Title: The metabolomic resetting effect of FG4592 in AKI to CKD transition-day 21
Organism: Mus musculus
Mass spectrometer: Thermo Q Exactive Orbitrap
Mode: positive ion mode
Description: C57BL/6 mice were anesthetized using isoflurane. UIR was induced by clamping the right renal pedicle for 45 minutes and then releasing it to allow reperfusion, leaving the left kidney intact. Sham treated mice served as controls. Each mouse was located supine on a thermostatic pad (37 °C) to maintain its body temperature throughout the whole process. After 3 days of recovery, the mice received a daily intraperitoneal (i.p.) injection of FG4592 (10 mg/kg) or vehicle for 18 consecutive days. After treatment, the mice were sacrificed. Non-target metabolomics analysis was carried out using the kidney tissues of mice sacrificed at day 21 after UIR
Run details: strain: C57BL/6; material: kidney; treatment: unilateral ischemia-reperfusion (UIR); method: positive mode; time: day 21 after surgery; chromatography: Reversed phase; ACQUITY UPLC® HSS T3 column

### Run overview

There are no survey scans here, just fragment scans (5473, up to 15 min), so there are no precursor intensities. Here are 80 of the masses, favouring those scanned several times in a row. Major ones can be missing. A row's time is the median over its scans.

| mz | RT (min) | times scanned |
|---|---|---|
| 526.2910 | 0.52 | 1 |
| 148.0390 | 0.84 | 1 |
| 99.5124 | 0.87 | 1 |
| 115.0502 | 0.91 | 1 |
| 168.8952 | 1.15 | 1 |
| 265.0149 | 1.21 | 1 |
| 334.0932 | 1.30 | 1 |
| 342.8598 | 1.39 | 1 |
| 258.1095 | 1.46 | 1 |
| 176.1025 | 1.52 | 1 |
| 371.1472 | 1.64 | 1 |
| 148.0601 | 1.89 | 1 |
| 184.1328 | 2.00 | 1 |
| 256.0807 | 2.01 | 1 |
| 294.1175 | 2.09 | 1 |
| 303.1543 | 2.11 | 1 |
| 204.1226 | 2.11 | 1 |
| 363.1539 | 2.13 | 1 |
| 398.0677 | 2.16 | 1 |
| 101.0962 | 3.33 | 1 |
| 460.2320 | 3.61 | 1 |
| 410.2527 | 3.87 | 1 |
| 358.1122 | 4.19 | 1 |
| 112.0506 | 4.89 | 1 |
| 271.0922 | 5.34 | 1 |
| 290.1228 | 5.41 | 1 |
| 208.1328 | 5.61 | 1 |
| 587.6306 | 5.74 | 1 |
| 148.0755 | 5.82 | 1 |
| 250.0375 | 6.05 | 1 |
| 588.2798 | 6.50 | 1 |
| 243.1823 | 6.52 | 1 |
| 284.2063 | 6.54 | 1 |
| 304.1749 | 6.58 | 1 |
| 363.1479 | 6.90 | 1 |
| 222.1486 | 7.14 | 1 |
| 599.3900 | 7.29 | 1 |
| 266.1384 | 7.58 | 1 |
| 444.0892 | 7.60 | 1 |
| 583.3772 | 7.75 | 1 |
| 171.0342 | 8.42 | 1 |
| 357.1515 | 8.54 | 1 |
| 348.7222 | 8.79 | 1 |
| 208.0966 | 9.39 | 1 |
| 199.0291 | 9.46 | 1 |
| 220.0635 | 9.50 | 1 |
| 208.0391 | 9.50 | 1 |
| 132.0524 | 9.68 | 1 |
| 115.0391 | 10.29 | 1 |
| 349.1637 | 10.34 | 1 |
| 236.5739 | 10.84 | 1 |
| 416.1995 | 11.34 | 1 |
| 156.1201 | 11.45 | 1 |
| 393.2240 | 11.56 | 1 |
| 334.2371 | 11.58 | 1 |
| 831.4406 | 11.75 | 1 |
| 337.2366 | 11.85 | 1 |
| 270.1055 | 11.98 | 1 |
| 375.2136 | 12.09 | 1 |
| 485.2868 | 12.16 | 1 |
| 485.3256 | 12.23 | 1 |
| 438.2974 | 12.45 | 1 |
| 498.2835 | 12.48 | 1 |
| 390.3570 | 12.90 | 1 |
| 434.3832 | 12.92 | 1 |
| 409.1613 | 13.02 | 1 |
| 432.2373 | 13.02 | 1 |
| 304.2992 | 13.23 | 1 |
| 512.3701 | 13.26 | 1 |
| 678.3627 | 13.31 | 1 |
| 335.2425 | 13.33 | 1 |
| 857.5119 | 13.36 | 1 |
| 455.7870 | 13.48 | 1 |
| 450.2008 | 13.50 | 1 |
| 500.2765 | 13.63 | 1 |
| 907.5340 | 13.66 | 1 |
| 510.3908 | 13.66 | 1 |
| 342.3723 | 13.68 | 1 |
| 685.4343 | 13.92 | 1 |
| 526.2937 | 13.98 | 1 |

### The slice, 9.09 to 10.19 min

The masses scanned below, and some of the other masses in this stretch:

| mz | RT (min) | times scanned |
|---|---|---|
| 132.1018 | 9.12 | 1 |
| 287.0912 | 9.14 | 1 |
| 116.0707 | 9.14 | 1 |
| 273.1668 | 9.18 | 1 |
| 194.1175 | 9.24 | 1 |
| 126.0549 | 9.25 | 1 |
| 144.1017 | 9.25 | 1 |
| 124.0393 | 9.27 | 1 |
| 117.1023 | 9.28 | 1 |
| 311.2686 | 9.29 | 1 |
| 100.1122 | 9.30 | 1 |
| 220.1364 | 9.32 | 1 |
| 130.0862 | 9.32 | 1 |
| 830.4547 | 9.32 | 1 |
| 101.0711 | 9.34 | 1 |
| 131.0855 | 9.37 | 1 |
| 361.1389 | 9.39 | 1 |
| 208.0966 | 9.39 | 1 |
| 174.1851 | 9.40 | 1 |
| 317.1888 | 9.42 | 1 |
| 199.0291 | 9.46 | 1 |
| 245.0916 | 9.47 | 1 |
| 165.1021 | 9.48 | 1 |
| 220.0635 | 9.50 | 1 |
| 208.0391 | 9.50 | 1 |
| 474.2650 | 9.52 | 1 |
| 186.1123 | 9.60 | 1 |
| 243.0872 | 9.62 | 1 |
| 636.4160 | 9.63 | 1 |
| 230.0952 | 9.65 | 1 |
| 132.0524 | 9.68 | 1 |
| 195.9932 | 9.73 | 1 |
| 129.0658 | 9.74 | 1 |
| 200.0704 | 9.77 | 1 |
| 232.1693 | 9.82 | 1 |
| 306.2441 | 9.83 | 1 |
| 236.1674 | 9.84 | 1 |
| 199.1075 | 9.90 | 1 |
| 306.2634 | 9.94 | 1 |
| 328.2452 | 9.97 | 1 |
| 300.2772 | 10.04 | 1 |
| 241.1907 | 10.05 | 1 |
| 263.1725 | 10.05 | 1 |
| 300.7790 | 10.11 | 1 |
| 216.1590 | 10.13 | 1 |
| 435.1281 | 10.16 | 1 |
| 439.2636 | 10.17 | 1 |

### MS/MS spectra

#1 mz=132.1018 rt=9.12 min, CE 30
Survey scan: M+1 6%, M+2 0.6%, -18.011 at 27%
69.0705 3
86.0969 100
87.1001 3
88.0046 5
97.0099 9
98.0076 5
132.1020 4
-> Likely formula C6H13NO2 ([M+H]+, ion C6H14NO2+). Estimated probability 0.99. Class: Carboxylic acids and derivatives.
Structure candidates for C6H13NO2 [M+H]+, most likely first: 13% Leucine, CC(C)CC(N)C(=O)O; 6% Isoleucine, CCC(C)C(N)C(=O)O; 4% Norleucine, CCCCC(N)C(=O)O; 77% other
Peak formulas, by exact mass: 132.1020 C6H14NO2+ precursor; 86.0969 C5H12N+ (CH2O2 lost)

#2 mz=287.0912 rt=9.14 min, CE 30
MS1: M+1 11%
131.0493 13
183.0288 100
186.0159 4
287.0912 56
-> Likely formula C16H14O5 ([M+H]+, ion C16H15O5+). Estimated probability 0.98.
Peak formulas, by exact mass: 287.0912 C16H15O5+ precursor; 183.0288 C8H7O5+; 131.0493 C9H7O+

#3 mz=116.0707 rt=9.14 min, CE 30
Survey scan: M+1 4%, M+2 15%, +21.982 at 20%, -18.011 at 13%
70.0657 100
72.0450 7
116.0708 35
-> The ion is C5H10NO2+. Estimated probability 1.00. Class: Carboxylic acids and derivatives.
Peak formulas, by exact mass: 116.0708 C5H10NO2+ precursor; 72.0450 C3H6NO+ (C2H4O lost); 70.0657 C4H8N+ (CH2O2 lost)

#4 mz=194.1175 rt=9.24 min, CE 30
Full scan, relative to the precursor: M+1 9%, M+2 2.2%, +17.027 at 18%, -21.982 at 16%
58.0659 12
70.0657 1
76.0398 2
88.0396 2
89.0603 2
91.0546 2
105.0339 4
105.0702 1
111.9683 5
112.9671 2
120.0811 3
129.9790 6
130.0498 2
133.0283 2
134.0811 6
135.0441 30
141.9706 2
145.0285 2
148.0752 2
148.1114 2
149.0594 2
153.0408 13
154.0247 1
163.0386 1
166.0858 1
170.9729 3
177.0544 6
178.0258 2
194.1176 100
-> The ion is C11H16NO2+. Estimated probability 0.97.
Structure candidates for C11H15NO2 [M+H]+, most likely first: 10% 1,3-Benzodioxolylbutanamine, CCC(N)Cc1ccc2c(c1)OCO2; 90% other
Peak formulas, by exact mass: 194.1176 C11H16NO2+ precursor; 166.0858 C9H12NO2+ (C2H4 lost); 149.0594 C9H9O2+ (C2H7N lost); 148.1114 C10H14N+ (CH2O2 lost); 148.0752 C9H10NO+ (C2H6O lost); 135.0441 C8H7O2+ (C3H9N lost); 120.0811 C8H10N+ (C3H6O2 lost); 105.0339 C7H5O+ (C4H11NO lost); 91.0546 C7H7+; 88.0396 C3H6NO2+; 76.0398 C2H6NO2+; 70.0657 C4H8N+; 58.0659 C3H8N+

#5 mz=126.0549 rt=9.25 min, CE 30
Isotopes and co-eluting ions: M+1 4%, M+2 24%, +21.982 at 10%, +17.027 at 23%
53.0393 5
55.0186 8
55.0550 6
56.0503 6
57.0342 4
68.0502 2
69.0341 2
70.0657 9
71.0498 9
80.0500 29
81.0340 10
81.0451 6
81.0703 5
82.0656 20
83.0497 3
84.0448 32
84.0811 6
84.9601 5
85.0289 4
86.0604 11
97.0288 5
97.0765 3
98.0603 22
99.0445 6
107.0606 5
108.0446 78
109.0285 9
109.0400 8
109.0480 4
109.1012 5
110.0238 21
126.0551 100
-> The ion is C6H8NO2+. Estimated probability 1.00.
Peak formulas, by exact mass: 126.0551 C6H8NO2+ precursor; 110.0238 C5H4NO2+ (CH4 lost); 109.0285 C6H5O2+ (NH3 lost); 108.0446 C6H6NO+ (H2O lost); 99.0445 C5H7O2+ (HCN lost); 98.0603 C5H8NO+ (CO lost); 97.0288 C5H5O2+ (CH3N lost); 85.0289 C4H5O2+ (C2H3N lost); 84.0448 C4H6NO+ (C2H2O lost); 83.0497 C5H7O+ (HNCO lost); 82.0656 C5H8N+ (CO2 lost); 81.0340 C5H5O+ (CH3NO lost); 80.0500 C5H6N+ (CH2O2 lost); 71.0498 C4H7O+ (C2HNO lost); 70.0657 C4H8N+ (C2O2 lost); 57.0342 C3H5O+ (C3H3NO lost); 56.0503 C3H6N+ (C3H2O2 lost); 55.0550 C4H7+ (C2HNO2 lost); 55.0186 C3H3O+ (C3H5NO lost); 53.0393 C4H5+ (C2H3NO2 lost)

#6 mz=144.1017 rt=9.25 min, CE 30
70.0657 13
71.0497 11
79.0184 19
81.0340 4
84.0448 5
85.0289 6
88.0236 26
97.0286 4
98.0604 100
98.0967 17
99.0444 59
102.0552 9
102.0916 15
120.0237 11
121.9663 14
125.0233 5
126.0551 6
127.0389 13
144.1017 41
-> The ion is C7H14NO2+. Estimated probability 0.99.
Peak formulas, by exact mass: 144.1017 C7H14NO2+ precursor; 102.0916 C5H12NO+ (C2H2O lost); 102.0552 C4H8NO2+ (C3H6 lost); 99.0444 C5H7O2+ (C2H7N lost); 98.0967 C6H12N+ (CH2O2 lost); 98.0604 C5H8NO+ (C2H6O lost); 85.0289 C4H5O2+ (C3H9N lost); 84.0448 C4H6NO+ (C3H8O lost); 81.0340 C5H5O+; 79.0184 C5H3O+; 71.0497 C4H7O+ (C3H7NO lost); 70.0657 C4H8N+ (C3H6O2 lost)

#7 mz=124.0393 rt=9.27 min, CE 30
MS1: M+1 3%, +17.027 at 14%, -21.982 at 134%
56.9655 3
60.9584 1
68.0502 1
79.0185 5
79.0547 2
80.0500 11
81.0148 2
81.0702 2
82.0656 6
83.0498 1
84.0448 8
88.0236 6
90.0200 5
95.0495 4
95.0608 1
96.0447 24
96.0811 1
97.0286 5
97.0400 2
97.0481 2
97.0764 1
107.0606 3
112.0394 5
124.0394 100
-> The ion is C6H6NO2+. Estimated probability 1.00.
Peak formulas, by exact mass: 124.0394 C6H6NO2+ precursor; 97.0286 C5H5O2+ (HCN lost); 96.0447 C5H6NO+ (CO lost); 80.0500 C5H6N+ (CO2 lost); 79.0185 C5H3O+ (CH3NO lost); 68.0502 C4H6N+ (C2O2 lost)

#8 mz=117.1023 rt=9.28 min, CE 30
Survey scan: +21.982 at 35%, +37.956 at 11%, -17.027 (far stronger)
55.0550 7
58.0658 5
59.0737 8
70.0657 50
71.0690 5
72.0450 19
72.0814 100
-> The ion is C5H13N2O+. Estimated probability 1.00.
Peak formulas, by exact mass: 72.0814 C4H10N+ (CH3NO lost); 72.0450 C3H6NO+ (C2H7N lost); 70.0657 C4H8N+ (CH5NO lost); 58.0658 C3H8N+ (C2H5NO lost); 55.0550 C4H7+ (CH6N2O lost)

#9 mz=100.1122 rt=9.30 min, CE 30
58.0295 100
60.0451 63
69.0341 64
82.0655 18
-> Ion formula probably C6H14N+. The spectrum may be mixed.

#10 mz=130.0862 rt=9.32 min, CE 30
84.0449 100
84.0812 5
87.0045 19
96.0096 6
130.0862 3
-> The ion is C6H12NO2+. Estimated probability 1.00.
Peak formulas, by exact mass: 130.0862 C6H12NO2+ precursor; 84.0812 C5H10N+ (CH2O2 lost); 84.0449 C4H6NO+ (C2H6O lost)

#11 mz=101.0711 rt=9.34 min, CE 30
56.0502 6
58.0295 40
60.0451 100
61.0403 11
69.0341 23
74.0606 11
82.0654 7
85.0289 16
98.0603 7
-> The ion is C4H9N2O+. Estimated probability 0.99.
Peak formulas, by exact mass: 74.0606 C3H8NO+ (HCN lost); 60.0451 C2H6NO+ (C2H3N lost); 58.0295 C2H4NO+ (C2H5N lost); 56.0502 C3H6N+ (CH3NO lost)

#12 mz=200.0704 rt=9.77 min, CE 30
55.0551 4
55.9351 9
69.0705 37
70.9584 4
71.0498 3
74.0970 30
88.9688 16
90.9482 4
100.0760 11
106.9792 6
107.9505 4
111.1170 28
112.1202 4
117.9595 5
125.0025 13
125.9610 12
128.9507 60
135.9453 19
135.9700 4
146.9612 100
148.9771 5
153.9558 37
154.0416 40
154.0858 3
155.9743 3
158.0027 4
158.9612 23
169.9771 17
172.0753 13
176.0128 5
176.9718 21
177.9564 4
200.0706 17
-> By mass alone: 74.0970 C4H12N+, 69.0705 C5H9+. No formula scored well. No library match. The spectrum may be mixed.

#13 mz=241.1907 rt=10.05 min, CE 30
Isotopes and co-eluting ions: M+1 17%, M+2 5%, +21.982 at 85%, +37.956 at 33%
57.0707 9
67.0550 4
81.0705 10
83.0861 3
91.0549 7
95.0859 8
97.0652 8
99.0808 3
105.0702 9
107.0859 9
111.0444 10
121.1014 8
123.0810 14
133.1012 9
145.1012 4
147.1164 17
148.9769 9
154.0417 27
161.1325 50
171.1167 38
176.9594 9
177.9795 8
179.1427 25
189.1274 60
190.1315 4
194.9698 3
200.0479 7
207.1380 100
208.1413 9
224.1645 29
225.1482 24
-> Ion formula probably C13H25N2O2+. The call may need more than this one scan. Much of the strong signal is not assigned to this ion.

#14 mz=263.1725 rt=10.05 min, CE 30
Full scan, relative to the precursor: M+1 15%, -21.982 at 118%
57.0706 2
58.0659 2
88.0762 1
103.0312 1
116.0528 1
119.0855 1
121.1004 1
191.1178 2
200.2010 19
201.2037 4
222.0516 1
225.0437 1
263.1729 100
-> By mass alone: 88.0762 C4H10NO+, 57.0706 C4H9+. No formula scored well. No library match.

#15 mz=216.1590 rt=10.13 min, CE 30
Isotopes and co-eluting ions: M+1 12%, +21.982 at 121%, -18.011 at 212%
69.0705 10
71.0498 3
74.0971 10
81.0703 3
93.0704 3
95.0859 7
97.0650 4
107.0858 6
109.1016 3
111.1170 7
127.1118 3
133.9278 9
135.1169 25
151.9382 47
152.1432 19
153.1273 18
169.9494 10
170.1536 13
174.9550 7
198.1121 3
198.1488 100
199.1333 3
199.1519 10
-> Likely formula C11H21NO3 ([M+H]+, ion C11H22NO3+). Estimated probability 0.95.
Structure candidates for C11H21NO3 [M+H]+, most likely first: 12% 11-amino-11-oxoundecanoic acid, NC(=O)CCCCCCCCCC(=O)O (in silico); 88% other
Peak formulas, by exact mass: 198.1488 C11H20NO2+ (H2O lost); 170.1536 C10H20NO+ (CH2O2 lost); 153.1273 C10H17O+ (CH5NO2 lost); 152.1432 C10H18N+ (CH2O2 + H2O lost); 135.1169 C10H15+; 111.1170 C8H15+; 107.0858 C8H11+; 95.0859 C7H11+; 74.0971 C4H12N+; 69.0705 C5H9+

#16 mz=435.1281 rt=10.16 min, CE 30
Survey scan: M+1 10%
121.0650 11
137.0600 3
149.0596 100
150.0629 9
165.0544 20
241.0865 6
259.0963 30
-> Likely formula C21H22O10 ([M+H]+, ion C21H23O10+). Estimated probability 0.95.
Structure candidates for C21H22O10 [M+H]+, most likely first: 23% CC(C(=O)c1ccc(OC2OC(C(=O)O)C(O)C(O)C2O)cc1O)c1ccc(O)cc1; 77% other
Peak formulas, by exact mass: 259.0963 C15H15O4+; 241.0865 C15H13O3+; 165.0544 C9H9O3+; 149.0596 C9H9O2+; 121.0650 C8H9O+

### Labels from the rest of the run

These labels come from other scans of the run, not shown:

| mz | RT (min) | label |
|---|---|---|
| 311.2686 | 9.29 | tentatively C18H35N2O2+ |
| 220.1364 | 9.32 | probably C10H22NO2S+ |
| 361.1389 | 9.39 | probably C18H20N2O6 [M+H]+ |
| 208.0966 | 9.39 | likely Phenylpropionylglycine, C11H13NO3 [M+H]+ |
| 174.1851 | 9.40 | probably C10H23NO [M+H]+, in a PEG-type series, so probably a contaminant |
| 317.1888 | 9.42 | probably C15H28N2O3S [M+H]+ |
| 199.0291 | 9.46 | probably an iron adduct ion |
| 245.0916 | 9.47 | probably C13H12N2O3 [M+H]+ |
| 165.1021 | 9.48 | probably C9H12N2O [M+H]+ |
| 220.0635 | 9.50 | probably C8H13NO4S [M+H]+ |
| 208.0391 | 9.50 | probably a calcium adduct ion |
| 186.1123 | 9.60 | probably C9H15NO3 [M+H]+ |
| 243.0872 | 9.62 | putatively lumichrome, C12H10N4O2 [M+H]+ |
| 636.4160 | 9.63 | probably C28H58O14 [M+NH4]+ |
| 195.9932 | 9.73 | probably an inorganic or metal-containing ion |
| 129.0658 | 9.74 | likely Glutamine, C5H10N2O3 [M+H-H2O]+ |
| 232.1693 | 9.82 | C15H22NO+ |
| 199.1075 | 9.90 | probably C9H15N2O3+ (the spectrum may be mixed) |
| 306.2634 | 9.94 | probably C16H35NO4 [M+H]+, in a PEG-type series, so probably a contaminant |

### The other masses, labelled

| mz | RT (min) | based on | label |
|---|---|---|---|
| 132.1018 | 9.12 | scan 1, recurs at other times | probably C6H13NO2 [M+H]+ (perhaps background, or a peak's tail) |
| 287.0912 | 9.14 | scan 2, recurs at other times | probably C16H14O5 [M+H]+ (perhaps background, or a peak's tail) |
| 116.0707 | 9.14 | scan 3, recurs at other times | C5H10NO2+ (perhaps background, or a peak's tail) |
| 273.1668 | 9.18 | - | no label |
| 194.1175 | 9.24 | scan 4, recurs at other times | C11H16NO2+ (perhaps background, or a peak's tail) |
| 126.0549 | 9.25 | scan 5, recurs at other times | C6H8NO2+ (perhaps background, or a peak's tail) |
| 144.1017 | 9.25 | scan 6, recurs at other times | C7H14NO2+ (perhaps background, or a peak's tail) |
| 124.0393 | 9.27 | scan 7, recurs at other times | C6H6NO2+ (perhaps background, or a peak's tail) |
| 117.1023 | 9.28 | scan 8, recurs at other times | C5H13N2O+ (perhaps background, or a peak's tail) |
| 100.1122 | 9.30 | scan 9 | tentatively C6H14N+ (the spectrum may be mixed) |
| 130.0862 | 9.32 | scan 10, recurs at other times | C6H12NO2+ (perhaps background, or a peak's tail) |
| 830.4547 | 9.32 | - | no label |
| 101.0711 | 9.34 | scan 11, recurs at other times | C4H9N2O+ (perhaps background, or a peak's tail) |
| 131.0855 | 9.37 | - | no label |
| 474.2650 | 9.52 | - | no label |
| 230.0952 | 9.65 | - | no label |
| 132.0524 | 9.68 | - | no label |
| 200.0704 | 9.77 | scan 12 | no label |
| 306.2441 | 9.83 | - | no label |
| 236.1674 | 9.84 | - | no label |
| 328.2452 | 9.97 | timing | probably [M+Na]+ of the molecule that gives 306.2634 (C16H35NO4), in a PEG-type series, so probably a contaminant |
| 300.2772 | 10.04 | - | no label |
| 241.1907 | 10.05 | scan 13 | tentatively C13H25N2O2+ (the spectrum may be mixed) |
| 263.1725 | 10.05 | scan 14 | no label |
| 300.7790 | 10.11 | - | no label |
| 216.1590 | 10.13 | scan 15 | probably C11H21NO3 [M+H]+ |
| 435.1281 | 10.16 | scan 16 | probably C21H22O10 [M+H]+ |
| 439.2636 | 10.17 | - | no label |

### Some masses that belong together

- At 9.94 min, 2 masses probably come from one molecule, C16H35NO4, in a PEG-type series, so probably a contaminant: 306.2634 [M+H]+ and 328.2452 [M+Na]+.